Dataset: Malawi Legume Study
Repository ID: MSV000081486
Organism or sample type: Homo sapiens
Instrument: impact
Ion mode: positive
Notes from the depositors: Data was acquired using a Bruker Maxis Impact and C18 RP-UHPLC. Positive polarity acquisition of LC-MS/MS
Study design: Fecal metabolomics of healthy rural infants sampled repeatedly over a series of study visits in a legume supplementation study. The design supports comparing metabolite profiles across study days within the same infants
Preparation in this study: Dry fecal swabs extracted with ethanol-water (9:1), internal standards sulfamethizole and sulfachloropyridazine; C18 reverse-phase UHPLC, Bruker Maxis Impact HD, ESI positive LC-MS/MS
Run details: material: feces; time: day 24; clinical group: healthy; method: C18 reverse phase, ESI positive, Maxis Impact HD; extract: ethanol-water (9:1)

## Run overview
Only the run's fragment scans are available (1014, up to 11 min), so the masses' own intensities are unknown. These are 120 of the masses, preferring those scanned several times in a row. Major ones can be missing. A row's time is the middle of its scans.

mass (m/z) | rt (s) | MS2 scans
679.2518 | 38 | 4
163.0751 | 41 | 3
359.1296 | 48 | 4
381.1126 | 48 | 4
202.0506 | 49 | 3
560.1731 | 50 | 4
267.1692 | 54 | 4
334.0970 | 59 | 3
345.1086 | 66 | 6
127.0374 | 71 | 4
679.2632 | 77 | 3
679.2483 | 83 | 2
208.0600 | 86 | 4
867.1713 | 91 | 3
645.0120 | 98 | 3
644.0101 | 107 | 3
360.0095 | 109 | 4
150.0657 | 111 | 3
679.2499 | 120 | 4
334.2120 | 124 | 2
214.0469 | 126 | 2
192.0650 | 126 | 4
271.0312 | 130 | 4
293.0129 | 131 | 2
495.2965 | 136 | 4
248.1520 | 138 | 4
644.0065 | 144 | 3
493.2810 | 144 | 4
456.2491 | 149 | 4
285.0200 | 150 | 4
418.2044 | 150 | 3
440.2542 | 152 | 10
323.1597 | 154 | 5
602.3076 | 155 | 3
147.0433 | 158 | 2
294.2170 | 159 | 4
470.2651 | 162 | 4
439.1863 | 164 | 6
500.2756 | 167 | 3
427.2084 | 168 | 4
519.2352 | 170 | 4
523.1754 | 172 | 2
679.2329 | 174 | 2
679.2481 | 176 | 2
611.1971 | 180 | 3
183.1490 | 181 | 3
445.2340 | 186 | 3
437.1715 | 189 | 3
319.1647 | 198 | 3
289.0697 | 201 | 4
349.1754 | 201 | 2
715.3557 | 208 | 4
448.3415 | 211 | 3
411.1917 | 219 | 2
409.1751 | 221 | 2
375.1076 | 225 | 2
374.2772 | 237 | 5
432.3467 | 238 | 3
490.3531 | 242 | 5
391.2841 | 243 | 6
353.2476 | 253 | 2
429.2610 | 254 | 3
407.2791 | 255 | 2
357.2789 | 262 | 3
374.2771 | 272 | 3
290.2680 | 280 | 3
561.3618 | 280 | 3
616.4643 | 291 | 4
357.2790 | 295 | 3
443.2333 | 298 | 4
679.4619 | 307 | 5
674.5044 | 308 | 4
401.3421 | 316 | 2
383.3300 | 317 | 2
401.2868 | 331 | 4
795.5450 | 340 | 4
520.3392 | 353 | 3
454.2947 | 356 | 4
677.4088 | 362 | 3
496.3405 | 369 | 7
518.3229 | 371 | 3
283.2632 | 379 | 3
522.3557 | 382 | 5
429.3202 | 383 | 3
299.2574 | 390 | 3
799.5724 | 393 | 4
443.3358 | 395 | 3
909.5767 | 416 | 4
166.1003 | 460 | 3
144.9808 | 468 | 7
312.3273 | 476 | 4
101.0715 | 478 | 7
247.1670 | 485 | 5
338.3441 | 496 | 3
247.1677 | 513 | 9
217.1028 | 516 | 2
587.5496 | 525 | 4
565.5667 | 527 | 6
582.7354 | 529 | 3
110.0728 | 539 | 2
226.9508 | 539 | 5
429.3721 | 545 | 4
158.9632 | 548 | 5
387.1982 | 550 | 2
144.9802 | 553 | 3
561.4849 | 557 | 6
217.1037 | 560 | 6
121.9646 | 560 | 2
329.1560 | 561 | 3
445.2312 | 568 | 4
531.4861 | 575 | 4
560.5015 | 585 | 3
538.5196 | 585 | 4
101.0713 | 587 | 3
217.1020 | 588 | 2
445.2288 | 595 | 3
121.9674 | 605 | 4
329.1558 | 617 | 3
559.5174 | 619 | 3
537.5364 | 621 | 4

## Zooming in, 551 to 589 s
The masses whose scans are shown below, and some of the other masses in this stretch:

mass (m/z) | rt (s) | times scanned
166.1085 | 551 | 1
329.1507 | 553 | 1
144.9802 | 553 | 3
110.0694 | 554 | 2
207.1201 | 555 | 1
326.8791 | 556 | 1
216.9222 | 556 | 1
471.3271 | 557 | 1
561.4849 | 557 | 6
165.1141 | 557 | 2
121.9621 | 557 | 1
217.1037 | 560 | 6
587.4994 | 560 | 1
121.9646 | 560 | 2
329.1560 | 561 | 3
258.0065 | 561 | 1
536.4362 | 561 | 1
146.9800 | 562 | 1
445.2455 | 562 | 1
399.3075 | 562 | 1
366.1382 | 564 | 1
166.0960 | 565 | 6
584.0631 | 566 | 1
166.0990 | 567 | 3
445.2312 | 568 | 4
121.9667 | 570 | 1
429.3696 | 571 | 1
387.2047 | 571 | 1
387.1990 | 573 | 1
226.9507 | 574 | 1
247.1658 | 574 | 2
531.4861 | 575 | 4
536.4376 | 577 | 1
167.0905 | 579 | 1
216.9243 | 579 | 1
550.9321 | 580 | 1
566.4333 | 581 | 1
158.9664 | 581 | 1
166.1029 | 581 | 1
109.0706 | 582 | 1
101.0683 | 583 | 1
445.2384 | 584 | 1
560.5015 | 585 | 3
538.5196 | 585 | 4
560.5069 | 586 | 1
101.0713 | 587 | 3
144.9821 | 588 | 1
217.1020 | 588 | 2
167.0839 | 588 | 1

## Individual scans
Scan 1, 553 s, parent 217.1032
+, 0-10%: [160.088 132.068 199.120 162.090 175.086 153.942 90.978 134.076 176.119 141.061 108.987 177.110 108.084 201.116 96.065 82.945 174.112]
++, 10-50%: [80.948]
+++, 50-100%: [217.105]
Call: Reads as inorganic or metal-containing ion. A better scan would help confirm this. Estimated probability 0.70.

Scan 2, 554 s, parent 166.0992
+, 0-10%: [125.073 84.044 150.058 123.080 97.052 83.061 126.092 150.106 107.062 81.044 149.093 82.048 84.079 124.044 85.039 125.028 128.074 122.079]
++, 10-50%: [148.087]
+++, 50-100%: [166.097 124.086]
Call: Likely formula C8H11N3O ([M+H]+, ion C8H12N3O+). Estimated probability 0.80.
Possible structures for C8H11N3O [M+H]+ (probability): CC(=O)Nc1ccc(C)c(N)n1 (in silico): 0.08; N-(2,4-diaminophenyl)acetamide, CC(=O)Nc1ccc(N)cc1N: 0.08; CC(=O)Nc1nc(N)ccc1C (in silico): 0.04; CC(=O)Nc1cc(C)cc(N)n1 (in silico): 0.04; none of these: 0.76
Assigned peaks: 84.044: C4H6NO+ (C4H6N2 lost); 124.086: C6H10N3+ (C2H2O lost); 148.087: C8H10N3+ (H2O lost); 166.097: C8H12N3O+ (precursor)

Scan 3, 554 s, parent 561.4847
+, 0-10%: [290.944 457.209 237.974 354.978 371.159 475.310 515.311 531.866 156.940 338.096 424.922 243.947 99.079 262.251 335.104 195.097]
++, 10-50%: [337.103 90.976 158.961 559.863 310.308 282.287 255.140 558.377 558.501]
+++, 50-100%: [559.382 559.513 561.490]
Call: The ion is C34H66NaO4+. Another ion of the same compound would help confirm this.

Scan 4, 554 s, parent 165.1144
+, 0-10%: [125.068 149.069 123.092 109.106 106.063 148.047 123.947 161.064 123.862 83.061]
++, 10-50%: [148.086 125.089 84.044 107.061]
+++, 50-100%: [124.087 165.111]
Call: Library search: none. Tentative formulas, best first: C8H13N4+ 0.84. If right, neutral C8H12N4, [M+H]+. Under C8H13N4+: assigned product ions: 124.087 C6H10N3+, 123.092 C7H11N2+, 107.061 C6H7N2+.

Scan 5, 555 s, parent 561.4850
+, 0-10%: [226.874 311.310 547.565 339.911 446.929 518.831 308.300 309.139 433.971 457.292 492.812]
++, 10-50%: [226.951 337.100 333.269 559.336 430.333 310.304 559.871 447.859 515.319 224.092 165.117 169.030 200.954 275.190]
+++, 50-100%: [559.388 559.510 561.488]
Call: The ion is C34H66NaO4+. Another ion of the same compound would help confirm this. Some main peaks are unassigned, so the spectrum may be mixed.

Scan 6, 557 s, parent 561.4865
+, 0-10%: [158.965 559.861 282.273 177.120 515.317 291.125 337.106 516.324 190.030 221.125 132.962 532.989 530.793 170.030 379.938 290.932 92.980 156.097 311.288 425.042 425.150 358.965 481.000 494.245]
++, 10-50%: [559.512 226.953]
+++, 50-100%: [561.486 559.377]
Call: Best ion formula, uncertain: C34H66NaO4+. Another ion of the same compound would help confirm this.

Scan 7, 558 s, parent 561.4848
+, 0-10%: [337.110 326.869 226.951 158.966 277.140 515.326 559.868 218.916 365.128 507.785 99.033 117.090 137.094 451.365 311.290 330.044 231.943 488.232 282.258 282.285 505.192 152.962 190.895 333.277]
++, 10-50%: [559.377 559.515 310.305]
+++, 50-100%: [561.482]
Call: The ion is C34H66NaO4+. Another ion of the same compound would help confirm this.

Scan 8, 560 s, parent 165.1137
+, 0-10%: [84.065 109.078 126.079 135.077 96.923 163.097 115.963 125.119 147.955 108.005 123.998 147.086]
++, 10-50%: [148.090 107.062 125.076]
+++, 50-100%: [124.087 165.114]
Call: Best ion formula, uncertain: C8H13N4+. A better scan would help confirm this. Estimated probability 0.67.
Assigned peaks: 107.062: C6H7N2+ (C2H6N2 lost); 124.087: C6H10N3+ (C2H3N lost); 165.114: C8H13N4+ (precursor)

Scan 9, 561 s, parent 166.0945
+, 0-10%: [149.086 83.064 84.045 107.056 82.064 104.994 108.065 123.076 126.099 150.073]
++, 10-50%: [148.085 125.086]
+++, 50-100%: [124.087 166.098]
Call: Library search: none. Tentative formulas, best first: C6H13N3NaO+ 0.09. Mass differences fit H2O to 148.085.

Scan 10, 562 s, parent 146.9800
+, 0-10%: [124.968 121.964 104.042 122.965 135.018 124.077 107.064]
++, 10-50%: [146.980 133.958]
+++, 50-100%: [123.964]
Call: Reads as inorganic or metal-containing ion. Estimated probability 0.80.

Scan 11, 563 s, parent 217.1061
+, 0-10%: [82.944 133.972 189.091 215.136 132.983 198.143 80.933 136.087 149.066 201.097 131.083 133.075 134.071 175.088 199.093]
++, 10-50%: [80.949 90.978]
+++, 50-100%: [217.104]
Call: Reads as inorganic or metal-containing ion. A better scan would help confirm this. Estimated probability 0.71.

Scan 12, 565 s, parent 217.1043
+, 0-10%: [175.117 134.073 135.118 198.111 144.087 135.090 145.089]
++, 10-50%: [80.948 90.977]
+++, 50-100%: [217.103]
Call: Reads as inorganic or metal-containing ion. A better scan would help confirm this. Estimated probability 0.65.

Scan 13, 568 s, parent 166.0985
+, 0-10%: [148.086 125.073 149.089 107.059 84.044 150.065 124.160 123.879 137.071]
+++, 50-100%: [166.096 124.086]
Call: Likely formula C8H11N3O ([M+H]+, ion C8H12N3O+). Estimated probability 0.82.
Possible structures for C8H11N3O [M+H]+ (probability): N-(2,4-diaminophenyl)acetamide, CC(=O)Nc1ccc(N)cc1N: 0.06; CC(=O)Nc1ccc(C)c(N)n1 (in silico): 0.05; CC(=O)Nc1nc(N)ccc1C (in silico): 0.04; CC(=O)Nc1cc(C)cc(N)n1 (in silico): 0.04; none of these: 0.81
Assigned peaks: 124.086: C6H10N3+ (C2H2O lost); 166.096: C8H12N3O+ (precursor)

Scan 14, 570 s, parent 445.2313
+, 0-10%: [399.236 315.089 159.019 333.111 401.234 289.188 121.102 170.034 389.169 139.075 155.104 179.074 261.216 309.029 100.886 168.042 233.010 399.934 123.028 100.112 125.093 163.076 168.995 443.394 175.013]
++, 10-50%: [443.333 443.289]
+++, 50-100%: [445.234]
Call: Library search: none. No formula scored well. Mass differences fit C4H8 to 389.169. Low-mass fragments fit 121.102 C9H13+, 100.112 C6H14N+.

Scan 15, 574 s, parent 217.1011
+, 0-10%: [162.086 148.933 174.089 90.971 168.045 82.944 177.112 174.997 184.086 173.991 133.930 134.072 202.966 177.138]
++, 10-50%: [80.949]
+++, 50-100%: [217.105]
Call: Reads as inorganic or metal-containing ion. A better scan would help confirm this. Estimated probability 0.64.

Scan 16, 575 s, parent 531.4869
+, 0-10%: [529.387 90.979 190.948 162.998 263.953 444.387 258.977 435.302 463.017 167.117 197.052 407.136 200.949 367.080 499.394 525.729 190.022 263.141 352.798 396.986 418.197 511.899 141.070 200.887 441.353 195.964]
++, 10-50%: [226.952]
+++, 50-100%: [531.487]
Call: The ion is C32H64N2NaO2+. Another ion of the same compound would help confirm this.

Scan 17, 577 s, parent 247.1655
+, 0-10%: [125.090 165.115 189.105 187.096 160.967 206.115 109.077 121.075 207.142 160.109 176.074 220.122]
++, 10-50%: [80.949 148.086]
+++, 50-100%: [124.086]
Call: Best ion formula, uncertain: C12H19N6+. A better scan would help confirm this. Estimated probability 0.72.
Assigned peaks: 124.086: C6H10N3+; 148.086: C8H10N3+ (C4H9N3 lost)

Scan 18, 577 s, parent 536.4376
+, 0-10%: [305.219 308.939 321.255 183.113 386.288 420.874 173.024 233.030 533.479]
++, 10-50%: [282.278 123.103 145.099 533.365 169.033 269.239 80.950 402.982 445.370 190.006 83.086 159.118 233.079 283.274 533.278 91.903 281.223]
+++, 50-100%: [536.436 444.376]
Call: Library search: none. No formula scored well. Low-mass fragments fit 159.118 C12H15+, 83.086 C6H11+.

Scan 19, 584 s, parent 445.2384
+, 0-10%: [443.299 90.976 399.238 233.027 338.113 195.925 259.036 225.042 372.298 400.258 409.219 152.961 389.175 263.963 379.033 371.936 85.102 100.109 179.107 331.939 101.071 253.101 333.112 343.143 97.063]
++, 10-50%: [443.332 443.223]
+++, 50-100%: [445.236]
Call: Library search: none. No formula scored well. Mass differences fit 2 H2O to 409.219, C4H8 to 389.175. Low-mass fragments fit 101.071 C4H9N2O+, 85.102 C6H13+.

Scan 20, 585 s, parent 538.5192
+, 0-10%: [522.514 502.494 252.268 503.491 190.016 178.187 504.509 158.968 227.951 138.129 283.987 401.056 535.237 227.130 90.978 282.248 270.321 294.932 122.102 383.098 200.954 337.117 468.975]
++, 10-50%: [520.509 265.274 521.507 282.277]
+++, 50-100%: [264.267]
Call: The fragments point to ceramide: Cer 18:1;O2/16:0, C34H67NO3, [M+H]+. Double-bond positions are not determined.
Assigned peaks: 252.268: C17H34N+; 264.267: C18H34N+; 520.509: C34H66NO2+ (H2O lost)

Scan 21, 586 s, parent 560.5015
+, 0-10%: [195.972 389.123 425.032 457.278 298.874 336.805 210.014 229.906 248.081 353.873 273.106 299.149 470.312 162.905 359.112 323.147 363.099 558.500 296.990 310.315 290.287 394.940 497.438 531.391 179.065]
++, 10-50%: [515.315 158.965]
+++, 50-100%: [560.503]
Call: Comes out with scan 20, and together they fit one molecule, C34H67NO3, as [M+H]+ there and [M+Na]+ here. Without that clue: Best ion formula, uncertain: C36H66NO3+. A better scan would help confirm this.

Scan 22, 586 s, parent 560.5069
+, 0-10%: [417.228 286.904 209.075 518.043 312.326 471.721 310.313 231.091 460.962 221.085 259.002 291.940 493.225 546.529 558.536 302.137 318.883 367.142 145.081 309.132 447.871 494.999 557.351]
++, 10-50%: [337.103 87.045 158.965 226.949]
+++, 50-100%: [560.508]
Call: Best ion formula, uncertain: C36H66NO3+. A better scan would help confirm this.

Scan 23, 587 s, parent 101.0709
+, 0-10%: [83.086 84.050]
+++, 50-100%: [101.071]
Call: Best ion formula, uncertain: C4H9N2O+. A better scan would help confirm this.

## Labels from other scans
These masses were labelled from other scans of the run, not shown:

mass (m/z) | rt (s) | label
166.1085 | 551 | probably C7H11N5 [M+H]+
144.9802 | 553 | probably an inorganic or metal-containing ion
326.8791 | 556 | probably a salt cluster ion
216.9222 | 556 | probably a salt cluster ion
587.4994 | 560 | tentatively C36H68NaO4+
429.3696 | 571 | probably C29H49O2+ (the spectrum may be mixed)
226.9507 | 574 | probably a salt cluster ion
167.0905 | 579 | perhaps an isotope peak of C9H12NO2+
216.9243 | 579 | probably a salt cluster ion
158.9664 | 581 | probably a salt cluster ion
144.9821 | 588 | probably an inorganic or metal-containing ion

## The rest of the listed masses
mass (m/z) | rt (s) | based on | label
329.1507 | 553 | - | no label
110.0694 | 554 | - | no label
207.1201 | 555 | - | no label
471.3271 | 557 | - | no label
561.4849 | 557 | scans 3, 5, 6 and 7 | probably C34H66NaO4+
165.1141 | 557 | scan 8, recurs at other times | tentatively C8H13N4+ (perhaps background, or a peak's tail)
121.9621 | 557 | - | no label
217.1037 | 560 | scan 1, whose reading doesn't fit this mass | no label
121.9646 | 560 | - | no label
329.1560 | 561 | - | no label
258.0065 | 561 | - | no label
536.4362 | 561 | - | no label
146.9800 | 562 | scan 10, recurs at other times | probably an inorganic or metal-containing ion (perhaps background, or a peak's tail)
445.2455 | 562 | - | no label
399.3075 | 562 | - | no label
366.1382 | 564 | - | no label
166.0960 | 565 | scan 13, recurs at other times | probably C8H11N3O [M+H]+ (perhaps background, or a peak's tail)
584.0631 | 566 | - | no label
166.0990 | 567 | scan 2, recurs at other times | probably C8H11N3O [M+H]+ (perhaps background, or a peak's tail)
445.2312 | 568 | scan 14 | no label
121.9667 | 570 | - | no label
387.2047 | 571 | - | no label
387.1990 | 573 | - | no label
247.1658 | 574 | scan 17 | tentatively C12H19N6+
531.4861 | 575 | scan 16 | probably C32H64N2NaO2+
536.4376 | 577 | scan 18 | no label
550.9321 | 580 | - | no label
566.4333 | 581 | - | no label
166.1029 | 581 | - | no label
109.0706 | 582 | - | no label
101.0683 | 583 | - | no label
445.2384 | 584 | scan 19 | no label
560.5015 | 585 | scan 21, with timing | tentatively C36H66NO3+, though it may just be [M+Na]+ of the molecule that gives 538.5196 (Cer 18:1;O2/16:0)
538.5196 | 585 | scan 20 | Cer 18:1;O2/16:0, C34H67NO3 [M+H]+
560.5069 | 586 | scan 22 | tentatively C36H66NO3+
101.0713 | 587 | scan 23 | tentatively C4H9N2O+
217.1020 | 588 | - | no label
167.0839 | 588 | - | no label